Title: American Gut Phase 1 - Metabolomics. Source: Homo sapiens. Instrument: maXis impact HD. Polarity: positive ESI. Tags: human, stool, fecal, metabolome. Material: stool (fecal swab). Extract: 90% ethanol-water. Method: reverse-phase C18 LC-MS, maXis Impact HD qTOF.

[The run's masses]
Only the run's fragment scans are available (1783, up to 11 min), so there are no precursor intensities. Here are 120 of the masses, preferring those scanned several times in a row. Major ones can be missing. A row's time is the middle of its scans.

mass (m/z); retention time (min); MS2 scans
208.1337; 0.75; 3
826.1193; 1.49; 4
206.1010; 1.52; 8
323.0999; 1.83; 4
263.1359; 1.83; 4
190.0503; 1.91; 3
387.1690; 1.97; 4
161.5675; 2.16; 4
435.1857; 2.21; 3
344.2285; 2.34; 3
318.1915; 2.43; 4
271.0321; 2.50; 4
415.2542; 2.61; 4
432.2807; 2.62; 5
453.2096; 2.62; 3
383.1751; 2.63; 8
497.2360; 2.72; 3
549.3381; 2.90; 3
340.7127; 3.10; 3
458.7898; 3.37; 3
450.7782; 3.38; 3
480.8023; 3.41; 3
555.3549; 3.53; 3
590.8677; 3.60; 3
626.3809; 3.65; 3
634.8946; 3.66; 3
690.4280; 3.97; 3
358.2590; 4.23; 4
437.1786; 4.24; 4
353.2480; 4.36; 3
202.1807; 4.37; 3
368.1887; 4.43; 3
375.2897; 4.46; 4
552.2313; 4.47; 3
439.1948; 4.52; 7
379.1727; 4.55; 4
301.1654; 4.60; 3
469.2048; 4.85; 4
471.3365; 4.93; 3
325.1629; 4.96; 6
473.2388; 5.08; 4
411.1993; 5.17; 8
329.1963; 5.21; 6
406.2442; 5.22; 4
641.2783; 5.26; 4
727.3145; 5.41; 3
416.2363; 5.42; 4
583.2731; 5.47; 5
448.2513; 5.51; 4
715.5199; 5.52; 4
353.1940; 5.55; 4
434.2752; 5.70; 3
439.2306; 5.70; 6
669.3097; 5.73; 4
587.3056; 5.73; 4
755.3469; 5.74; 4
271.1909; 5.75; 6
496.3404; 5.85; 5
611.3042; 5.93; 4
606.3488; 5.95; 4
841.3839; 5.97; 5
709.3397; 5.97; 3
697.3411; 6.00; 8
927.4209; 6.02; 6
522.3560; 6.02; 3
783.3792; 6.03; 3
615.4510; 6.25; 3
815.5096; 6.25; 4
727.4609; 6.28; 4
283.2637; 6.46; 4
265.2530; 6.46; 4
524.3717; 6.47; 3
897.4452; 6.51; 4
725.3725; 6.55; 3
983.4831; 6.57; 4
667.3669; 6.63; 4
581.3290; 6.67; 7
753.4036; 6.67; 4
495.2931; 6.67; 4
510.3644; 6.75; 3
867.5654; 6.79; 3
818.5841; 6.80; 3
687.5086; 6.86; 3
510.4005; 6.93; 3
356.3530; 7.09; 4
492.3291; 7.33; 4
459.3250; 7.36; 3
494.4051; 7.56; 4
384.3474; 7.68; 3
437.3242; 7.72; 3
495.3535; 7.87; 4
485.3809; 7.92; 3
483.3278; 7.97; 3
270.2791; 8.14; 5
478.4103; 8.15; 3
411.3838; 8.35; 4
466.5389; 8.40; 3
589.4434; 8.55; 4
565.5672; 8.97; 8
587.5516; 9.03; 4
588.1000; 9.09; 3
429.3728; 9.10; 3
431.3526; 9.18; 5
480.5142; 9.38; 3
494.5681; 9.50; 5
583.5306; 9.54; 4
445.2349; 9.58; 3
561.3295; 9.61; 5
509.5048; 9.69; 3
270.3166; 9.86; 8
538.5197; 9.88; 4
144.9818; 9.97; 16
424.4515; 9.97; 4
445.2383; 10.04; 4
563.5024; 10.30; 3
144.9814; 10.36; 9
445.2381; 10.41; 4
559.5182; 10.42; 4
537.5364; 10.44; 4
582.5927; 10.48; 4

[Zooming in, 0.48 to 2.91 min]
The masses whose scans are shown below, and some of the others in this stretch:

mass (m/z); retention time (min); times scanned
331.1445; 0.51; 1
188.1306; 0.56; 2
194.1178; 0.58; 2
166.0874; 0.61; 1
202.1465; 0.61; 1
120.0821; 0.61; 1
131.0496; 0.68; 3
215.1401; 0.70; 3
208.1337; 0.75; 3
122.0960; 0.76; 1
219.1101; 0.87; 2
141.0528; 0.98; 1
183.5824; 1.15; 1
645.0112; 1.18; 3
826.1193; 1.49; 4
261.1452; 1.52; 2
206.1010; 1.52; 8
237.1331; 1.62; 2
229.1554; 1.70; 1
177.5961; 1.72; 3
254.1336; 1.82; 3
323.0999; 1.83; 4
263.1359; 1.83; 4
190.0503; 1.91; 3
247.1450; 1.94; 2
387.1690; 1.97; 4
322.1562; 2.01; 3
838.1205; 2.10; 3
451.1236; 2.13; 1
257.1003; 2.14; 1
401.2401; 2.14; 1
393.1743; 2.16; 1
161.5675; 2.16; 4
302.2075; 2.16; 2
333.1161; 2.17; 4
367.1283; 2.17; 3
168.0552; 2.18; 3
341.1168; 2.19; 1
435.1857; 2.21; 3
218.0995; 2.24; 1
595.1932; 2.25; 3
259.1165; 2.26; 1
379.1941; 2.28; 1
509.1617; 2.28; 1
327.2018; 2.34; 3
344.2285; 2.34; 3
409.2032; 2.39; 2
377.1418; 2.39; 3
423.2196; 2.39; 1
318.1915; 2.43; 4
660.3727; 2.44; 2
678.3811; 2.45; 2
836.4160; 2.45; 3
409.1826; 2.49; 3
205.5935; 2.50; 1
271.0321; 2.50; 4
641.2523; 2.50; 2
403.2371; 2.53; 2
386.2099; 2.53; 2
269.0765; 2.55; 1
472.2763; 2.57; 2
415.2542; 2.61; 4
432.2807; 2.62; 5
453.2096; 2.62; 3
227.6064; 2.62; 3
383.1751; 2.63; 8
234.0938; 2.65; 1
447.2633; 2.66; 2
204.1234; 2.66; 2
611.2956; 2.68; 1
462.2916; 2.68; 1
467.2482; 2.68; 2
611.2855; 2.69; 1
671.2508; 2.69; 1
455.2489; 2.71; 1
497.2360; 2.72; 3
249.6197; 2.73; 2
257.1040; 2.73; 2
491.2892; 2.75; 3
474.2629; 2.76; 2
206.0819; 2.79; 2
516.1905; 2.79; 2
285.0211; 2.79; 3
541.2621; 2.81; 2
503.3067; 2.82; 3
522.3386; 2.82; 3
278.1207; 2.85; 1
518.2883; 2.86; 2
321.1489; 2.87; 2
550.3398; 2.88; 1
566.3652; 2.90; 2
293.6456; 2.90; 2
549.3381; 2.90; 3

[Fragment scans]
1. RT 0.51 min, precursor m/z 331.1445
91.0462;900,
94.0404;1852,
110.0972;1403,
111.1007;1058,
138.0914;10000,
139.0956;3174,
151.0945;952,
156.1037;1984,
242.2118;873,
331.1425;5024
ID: Fragments with one fitting formula: 110.0972 C7H12N+, 94.0404 C4H4N3+.

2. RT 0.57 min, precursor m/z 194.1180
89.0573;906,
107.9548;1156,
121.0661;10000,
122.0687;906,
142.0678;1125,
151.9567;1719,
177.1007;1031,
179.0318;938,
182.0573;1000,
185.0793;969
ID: The ion is C11H16NO2+. This scan alone may not settle the call.
Peaks: 121.0661 = C8H9O+ loss of C3H7NO

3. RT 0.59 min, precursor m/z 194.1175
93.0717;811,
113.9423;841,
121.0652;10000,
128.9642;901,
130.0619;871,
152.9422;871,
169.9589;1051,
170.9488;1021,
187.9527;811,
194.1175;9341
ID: The ion is C11H16NO2+.
Peaks: 194.1175 = C11H16NO2+ (precursor); 121.0652 = C8H9O+ loss of C3H7NO

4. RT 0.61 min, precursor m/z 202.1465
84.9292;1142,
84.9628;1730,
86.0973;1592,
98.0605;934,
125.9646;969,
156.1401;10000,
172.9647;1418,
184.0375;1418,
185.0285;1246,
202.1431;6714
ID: Fragments with one fitting formula: 86.0973 C5H12N+. Often a marker: 86.0973 (leucine or isoleucine immonium); isomers are possible.

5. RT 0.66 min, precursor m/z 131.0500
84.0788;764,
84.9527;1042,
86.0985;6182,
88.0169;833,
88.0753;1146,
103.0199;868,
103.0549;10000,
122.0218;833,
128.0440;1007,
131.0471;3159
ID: The ion is C9H7O+.
Peaks: 103.0549 = C8H7+ loss of CO

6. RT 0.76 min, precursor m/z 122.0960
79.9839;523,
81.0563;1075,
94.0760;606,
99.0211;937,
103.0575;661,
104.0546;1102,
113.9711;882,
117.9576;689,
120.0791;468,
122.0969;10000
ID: The ion is C8H12N+. This scan alone may not settle the call.

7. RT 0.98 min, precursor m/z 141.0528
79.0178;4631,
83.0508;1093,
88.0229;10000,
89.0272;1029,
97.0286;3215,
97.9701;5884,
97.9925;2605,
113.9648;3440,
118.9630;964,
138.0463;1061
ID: Fragments with one fitting formula: 97.0286 C5H5O2+, 79.0178 C5H3O+.

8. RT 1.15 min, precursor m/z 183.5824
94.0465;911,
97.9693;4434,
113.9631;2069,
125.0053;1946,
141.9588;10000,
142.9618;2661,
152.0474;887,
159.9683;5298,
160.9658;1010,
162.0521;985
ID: Reads as inorganic or metal-containing ion.

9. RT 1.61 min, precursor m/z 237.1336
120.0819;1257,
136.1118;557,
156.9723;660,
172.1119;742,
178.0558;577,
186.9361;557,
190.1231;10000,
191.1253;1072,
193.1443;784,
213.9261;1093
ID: Fragments with one fitting formula: 136.1118 C9H14N+.

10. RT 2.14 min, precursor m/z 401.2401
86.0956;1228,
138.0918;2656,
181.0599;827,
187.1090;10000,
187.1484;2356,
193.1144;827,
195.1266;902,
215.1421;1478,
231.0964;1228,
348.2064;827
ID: Tentative composition C18H33N4O6+.
Peaks: 215.1421 = C13H17N3+•; 187.1484 = C14H19+; 187.1090 = C8H15N2O3+; 138.0918 = C8H12NO+

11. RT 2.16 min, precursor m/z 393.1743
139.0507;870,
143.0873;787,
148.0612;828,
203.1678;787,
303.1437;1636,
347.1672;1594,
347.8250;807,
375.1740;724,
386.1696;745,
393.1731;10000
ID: Fragments with one fitting formula: 139.0507 C6H7N2O2+.

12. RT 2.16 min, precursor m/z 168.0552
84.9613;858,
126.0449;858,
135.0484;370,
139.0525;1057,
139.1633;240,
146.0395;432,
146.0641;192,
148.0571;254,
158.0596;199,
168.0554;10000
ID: Precursor loses C2H2O to 126.0449.

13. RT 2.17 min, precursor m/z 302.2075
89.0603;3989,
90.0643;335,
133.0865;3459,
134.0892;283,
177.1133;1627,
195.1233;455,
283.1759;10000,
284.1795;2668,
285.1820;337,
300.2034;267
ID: Probably not a sample metabolite as such: magnesium adduct ion, MgC16H31O2Na+.

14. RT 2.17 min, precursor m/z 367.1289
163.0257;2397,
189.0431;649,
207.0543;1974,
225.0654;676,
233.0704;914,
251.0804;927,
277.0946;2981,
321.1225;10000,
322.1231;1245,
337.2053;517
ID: Tentative composition C20H19N2O5+. This scan alone may not settle the call.

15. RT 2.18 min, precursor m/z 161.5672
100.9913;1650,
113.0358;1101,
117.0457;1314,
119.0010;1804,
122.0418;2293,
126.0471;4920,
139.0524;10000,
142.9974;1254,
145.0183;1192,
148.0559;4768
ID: No confident match or formula.

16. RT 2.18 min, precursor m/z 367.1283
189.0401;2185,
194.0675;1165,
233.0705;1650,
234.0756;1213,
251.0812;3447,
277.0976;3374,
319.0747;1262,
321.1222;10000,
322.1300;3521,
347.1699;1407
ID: Tentative composition C20H19N2O5+. This scan alone may not settle the call.

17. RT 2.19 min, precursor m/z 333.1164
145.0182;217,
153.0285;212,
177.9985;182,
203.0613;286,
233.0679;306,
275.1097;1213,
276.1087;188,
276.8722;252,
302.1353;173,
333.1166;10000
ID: Tentative composition C12H22NaO9+. This scan alone may not settle the call.

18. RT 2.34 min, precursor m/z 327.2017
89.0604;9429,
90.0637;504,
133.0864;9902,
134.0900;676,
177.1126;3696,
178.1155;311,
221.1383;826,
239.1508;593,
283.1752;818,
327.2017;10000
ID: The ion is C14H31O8+.
Peaks: 327.2017 = C14H31O8+ (precursor); 283.1752 = C12H27O7+ loss of C2H4O; 221.1383 = C10H21O5+ loss of C4H10O3; 177.1126 = C8H17O4+ loss of C6H14O4; 89.0604 = C4H9O2+

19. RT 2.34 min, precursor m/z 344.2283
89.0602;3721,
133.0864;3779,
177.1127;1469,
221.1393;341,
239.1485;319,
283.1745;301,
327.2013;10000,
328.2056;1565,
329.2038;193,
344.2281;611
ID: heptaethylene glycol, OCCOCCOCCOCCOCCOCCOCCO; C14H30O8, [M+NH4]+. No standard was run.
Peaks: 344.2281 = C14H34NO8+ (precursor); 327.2013 = C14H31O8+ loss of NH3; 177.1127 = C8H17O4+; 89.0602 = C4H9O2+
Possible structures for C14H30O8 [M+NH4]+ (probability): heptaethylene glycol, OCCOCCOCCOCCOCCOCCOCCO (97%); other (3%)

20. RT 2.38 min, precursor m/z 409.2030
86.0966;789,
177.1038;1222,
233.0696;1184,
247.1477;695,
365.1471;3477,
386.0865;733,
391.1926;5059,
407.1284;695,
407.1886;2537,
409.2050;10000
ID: Precursor loses H2O to 391.1926. Fragments with one fitting formula: 86.0966 C5H12N+. Often a marker: 86.0966 (leucine or isoleucine immonium); isomers are possible.

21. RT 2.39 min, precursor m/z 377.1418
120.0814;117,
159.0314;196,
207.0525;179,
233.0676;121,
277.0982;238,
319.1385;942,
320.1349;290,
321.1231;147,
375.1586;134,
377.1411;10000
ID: Fragments with one fitting formula: 120.0814 C8H10N+.

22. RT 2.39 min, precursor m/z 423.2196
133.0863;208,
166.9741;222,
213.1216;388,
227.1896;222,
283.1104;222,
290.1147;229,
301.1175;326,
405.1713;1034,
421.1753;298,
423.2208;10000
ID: Not annotated.

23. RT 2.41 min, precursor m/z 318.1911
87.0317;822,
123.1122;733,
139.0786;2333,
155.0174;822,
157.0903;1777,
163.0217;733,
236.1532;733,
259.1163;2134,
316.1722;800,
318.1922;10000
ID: The ion is C15H28NO6+. This scan alone may not settle the call.

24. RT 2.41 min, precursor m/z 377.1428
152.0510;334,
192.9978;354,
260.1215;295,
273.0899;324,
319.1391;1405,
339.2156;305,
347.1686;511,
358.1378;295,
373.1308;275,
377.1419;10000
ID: Tentative composition C14H26NaO10+. This scan alone may not settle the call.

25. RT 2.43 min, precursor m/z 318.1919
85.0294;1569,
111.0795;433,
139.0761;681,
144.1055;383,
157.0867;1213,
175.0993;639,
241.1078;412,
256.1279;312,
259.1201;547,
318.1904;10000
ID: A weak lead: CAR 8:1;O2, C15H27NO6, [M+H]+.

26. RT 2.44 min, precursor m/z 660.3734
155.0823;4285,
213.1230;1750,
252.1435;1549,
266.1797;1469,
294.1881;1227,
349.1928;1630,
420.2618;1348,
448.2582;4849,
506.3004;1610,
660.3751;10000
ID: Fragments with one fitting formula: 155.0823 C7H11N2O2+.

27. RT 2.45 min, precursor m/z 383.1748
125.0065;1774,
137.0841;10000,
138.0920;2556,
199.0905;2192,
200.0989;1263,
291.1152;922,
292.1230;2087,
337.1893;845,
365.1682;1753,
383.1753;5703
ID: Ion C17H27N4O4S+, likely [M+H]+ of C17H26N4O4S; structure open.
Peaks: 383.1753 = C17H27N4O4S+ (precursor); 337.1893 = C16H25N4O4+ loss of CH2S; 199.0905 = C9H15N2OS+ loss of C8H12N2O3; 138.0920 = C8H12NO+; 137.0841 = C8H11NO+•; 125.0065 = C6H5OS+

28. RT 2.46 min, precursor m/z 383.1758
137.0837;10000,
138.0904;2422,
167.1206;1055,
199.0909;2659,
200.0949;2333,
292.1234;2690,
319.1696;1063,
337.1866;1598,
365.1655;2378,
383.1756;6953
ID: Tentative composition C17H27N4O4S+.
Peaks: 383.1756 = C17H27N4O4S+ (precursor); 365.1655 = C17H25N4O3S+ loss of H2O; 337.1866 = C16H25N4O4+ loss of CH2S; 200.0949 = C12H12N2O+•; 199.0909 = C9H15N2OS+ loss of C8H12N2O3; 138.0904 = C6H10N4+•; 137.0837 = C8H11NO+•

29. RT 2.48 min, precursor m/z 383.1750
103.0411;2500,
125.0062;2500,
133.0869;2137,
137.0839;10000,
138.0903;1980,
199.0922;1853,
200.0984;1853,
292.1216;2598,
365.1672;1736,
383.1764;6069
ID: Tentative composition C17H27N4O4S+.
Peaks: 383.1764 = C17H27N4O4S+ (precursor); 138.0903 = C6H10N4+•; 137.0839 = C8H11NO+•; 125.0062 = C6H5OS+; 103.0411 = C7H5N+•

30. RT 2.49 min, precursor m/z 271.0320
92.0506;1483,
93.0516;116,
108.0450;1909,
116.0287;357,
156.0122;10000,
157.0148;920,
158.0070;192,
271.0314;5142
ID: [M+H]+ of sulfamethizole (C9H10N4O2S2); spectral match. Cc1nnc(NS(=O)(=O)c2ccc(N)cc2)s1.
Peaks: 271.0314 = C9H11N4O2S2+ (precursor); 156.0122 = C6H6NO2S+ loss of C3H5N3S; 116.0287 = C3H6N3S+ loss of C6H5NO2S; 108.0450 = C6H6NO+ loss of C3H5N3OS2; 92.0506 = C6H6N+ loss of C3H5N3O2S2

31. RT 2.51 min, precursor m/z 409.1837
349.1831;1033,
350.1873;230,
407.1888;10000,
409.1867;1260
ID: Tentative composition C16H34KO9+. This ion alone may not settle the call. Much of the strong signal is not assigned to this ion.

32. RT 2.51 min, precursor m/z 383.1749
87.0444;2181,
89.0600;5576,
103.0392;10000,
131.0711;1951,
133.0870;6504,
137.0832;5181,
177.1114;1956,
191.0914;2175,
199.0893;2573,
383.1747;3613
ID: Tentative composition C17H27N4O4S+. This scan alone may not settle the call.
Peaks: 383.1747 = C17H27N4O4S+ (precursor); 137.0832 = C6H9N4+; 131.0711 = C6H11O3+; 103.0392 = C4H7O3+; 87.0444 = C4H7O2+

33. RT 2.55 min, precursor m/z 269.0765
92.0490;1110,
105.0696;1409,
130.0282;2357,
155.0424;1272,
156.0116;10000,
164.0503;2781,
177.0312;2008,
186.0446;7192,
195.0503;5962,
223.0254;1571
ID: Fragments with one fitting formula: 105.0696 C8H9+, 92.0490 C6H6N+.

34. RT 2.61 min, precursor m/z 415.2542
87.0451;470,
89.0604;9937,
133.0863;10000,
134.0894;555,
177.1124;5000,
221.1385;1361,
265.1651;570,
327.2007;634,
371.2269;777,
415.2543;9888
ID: [M+H]+, C18H38O10, OCCOCCOCCOCCOCCOCCOCCOCCOCCO, Nonaethylene glycol [level 2].
Peaks: 415.2543 = C18H39O10+ (precursor); 265.1651 = C12H25O6+ loss of C6H14O4; 221.1385 = C10H21O5+ loss of C8H18O5; 177.1124 = C8H17O4+; 89.0604 = C4H9O2+; 87.0451 = C4H7O2+

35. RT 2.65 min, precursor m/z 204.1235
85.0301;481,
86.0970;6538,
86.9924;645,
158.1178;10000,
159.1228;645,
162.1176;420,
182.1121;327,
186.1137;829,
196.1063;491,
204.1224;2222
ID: Tentative composition C9H18NO4+. This scan alone may not settle the call.
Peaks: 204.1224 = C9H18NO4+ (precursor); 186.1137 = C9H16NO3+ loss of H2O; 158.1178 = C8H16NO2+ loss of CH2O2; 86.0970 = C5H12N+ loss of C4H6O4

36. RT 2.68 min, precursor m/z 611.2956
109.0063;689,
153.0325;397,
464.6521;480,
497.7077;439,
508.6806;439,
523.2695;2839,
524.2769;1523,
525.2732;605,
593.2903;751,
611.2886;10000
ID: No confident match or formula.

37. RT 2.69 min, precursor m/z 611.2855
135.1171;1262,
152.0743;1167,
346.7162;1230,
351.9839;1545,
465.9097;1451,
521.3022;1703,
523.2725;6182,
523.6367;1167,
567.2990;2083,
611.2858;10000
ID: Precursor loses CO2 to 567.2990. Fragments with one fitting formula: 135.1171 C10H15+.

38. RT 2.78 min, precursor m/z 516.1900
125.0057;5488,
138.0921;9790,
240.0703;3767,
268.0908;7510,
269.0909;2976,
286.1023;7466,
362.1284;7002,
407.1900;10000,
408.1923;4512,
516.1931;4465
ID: Fragments with one fitting formula: 138.0921 C8H12NO+.

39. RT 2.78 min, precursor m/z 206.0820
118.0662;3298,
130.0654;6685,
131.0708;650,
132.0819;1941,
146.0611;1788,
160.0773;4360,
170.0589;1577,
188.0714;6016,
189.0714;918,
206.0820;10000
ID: Putatively Indolelactic acid (C11H11NO3, [M+H]+): O=C(O)C(O)Cc1c[nH]c2ccccc12 No standard was run, so an isomer is possible.
Peaks: 206.0820 = C11H12NO3+ (precursor); 188.0714 = C11H10NO2+ loss of H2O; 146.0611 = C9H8NO+ loss of C2H4O2; 132.0819 = C9H10N+ loss of C2H2O3; 130.0654 = C9H8N+ indolylmethyl (quinolinium); 118.0662 = C8H8N+ loss of C3H4O3

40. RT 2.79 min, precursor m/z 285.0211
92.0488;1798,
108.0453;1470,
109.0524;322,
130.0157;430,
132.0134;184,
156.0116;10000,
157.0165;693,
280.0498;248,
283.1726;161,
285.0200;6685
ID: Sulfachloropyridazine, Nc1ccc(S(=O)(=O)Nc2ccc(Cl)nn2)cc1; C10H9ClN4O2S, [M+H]+. No standard was run. Likely class: Benzene and substituted derivatives.
Peaks: 285.0200 = C10H10ClN4O2S+ (precursor); 156.0116 = C6H6NO2S+ loss of C4H4ClN3; 108.0453 = C6H6NO+ loss of C4H4ClN3OS; 92.0488 = C6H6N+ loss of C4H4ClN3O2S
Possible structures for C10H9ClN4O2S [M+H]+ (probability): Sulfachloropyridazine, Nc1ccc(S(=O)(=O)Nc2ccc(Cl)nn2)cc1 (91%); Sulfaclozine, Nc1ccc(S(=O)(=O)Nc2cncc(Cl)n2)cc1 (4%); other (5%)

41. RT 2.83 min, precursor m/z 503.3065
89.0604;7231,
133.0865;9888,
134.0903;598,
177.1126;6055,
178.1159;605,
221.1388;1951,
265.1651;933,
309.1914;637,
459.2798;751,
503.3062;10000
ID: Putatively undecaethylene glycol (C22H46O12, [M+H]+): OCCOCCOCCOCCOCCOCCOCCOCCOCCOCCOCCO.
Peaks: 503.3062 = C22H47O12+ (precursor); 265.1651 = C12H25O6+; 221.1388 = C10H21O5+; 177.1126 = C8H17O4+; 89.0604 = C4H9O2+

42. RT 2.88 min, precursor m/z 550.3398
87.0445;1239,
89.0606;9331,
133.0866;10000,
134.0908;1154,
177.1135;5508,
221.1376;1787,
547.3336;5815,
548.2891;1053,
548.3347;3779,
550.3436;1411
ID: Ion C23H52NO13+, likely [M+NH4]+ of C23H48O13; structure open.
Peaks: 550.3436 = C23H52NO13+ (precursor); 177.1135 = C8H17O4+; 89.0606 = C4H9O2+; 87.0445 = C4H7O2+
Possible structures for C23H48O13 [M+NH4]+ (probability): OCCOCCOCCOCCOCCOCCOCCOCCOCCOCCOCCOCO (in silico) (6%); OCCOCCOCCOCCOCCOCCOCCOCCOCCOCCOCC(O)CO (in silico) (5%); other (89%)

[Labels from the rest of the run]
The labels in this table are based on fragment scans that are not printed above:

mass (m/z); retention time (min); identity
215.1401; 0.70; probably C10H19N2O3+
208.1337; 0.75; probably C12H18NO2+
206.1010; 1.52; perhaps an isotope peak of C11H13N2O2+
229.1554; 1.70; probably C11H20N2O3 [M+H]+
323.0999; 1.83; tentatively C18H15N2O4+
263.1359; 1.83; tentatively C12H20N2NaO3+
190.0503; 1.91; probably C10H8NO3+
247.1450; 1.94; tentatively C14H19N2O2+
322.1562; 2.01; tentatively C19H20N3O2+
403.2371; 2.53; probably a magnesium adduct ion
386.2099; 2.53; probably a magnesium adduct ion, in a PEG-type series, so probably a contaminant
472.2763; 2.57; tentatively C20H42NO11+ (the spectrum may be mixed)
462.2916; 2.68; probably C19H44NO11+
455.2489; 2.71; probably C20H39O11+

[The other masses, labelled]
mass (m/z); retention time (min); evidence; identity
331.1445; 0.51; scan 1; unknown
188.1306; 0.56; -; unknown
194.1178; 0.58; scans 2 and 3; probably C11H16NO2+
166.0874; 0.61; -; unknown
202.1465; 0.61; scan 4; unknown
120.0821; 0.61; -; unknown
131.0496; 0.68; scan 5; C9H7O+
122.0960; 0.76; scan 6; probably C8H12N+
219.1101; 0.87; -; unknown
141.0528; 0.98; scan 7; unknown
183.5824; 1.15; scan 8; probably an inorganic or metal-containing ion
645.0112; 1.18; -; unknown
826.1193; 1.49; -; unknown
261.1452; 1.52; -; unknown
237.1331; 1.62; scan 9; unknown
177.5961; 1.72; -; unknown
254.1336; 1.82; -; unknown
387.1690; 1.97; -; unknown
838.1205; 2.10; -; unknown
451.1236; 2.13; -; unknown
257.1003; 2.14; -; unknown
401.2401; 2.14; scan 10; tentatively C18H33N4O6+
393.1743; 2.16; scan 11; unknown
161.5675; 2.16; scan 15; unknown
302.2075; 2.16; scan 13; probably a magnesium adduct ion
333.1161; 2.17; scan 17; tentatively C12H22NaO9+
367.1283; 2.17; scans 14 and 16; tentatively C20H19N2O5+
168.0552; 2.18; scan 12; unknown
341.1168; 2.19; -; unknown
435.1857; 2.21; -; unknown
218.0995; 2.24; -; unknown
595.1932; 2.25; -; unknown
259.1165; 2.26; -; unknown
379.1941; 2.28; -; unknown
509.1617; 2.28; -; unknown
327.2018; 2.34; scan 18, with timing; probably [M+H]+ of the molecule that gives 344.2285 (heptaethylene glycol), usually a lab contaminant
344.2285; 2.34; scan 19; heptaethylene glycol, C14H30O8 [M+NH4]+, usually a lab contaminant
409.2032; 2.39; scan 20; unknown
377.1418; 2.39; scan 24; tentatively C14H26NaO10+
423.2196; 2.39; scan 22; unknown
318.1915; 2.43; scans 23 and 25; tentatively CAR 8:1;O2, C15H27NO6 [M+H]+
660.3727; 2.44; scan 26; unknown
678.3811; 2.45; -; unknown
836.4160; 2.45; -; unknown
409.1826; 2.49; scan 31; tentatively C16H34KO9+ (the spectrum may be mixed)
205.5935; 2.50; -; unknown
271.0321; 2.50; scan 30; putatively sulfamethizole, C9H10N4O2S2 [M+H]+, often an added standard
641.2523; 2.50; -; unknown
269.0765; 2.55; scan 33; unknown
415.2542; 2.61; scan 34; putatively Nonaethylene glycol, C18H38O10 [M+H]+, usually a lab contaminant
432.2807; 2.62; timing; probably [M+NH4]+ of the molecule that gives 415.2542 (putatively Nonaethylene glycol), usually a lab contaminant
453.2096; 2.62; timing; probably [M+K]+ of the molecule that gives 415.2542 (putatively Nonaethylene glycol), usually a lab contaminant
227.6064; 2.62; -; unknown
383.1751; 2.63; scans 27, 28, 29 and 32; probably C17H26N4O4S [M+H]+
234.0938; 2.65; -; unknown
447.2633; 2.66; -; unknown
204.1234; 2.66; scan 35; tentatively C9H18NO4+
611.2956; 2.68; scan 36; unknown
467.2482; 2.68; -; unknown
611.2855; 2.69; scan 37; unknown
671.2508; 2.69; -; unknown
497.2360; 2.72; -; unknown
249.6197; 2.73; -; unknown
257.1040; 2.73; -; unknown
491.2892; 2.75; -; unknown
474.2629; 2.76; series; likely a PEG-type polymer or detergent, in a series with steps of C2H4O
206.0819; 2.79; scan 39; putatively Indolelactic acid, C11H11NO3 [M+H]+
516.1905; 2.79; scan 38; unknown
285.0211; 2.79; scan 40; Sulfachloropyridazine, C10H9ClN4O2S [M+H]+, often an added standard
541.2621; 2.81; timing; probably [M+K]+ of the molecule that gives 503.3067 (putatively undecaethylene glycol), usually a lab contaminant
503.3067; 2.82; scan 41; putatively undecaethylene glycol, C22H46O12 [M+H]+, usually a lab contaminant
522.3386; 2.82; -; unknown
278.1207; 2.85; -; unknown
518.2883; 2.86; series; likely a PEG-type polymer or detergent, in a series with steps of C2H4O
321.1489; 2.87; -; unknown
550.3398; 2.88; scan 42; probably C23H48O13 [M+NH4]+
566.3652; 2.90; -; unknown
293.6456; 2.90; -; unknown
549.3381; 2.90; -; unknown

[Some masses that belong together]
- At 2.34 min, 2 masses probably come from one molecule, heptaethylene glycol (C14H30O8), usually a lab contaminant: 344.2285 [M+NH4]+ and 327.2018 [M+H]+.
- At 2.61 min, 3 masses probably come from one molecule, putatively Nonaethylene glycol (C18H38O10), usually a lab contaminant: 415.2542 [M+H]+, 432.2807 [M+NH4]+ and 453.2096 [M+K]+.
- At 2.82 min, 2 masses probably come from one molecule, putatively undecaethylene glycol (C22H46O12), usually a lab contaminant: 503.3067 [M+H]+ and 541.2621 [M+K]+.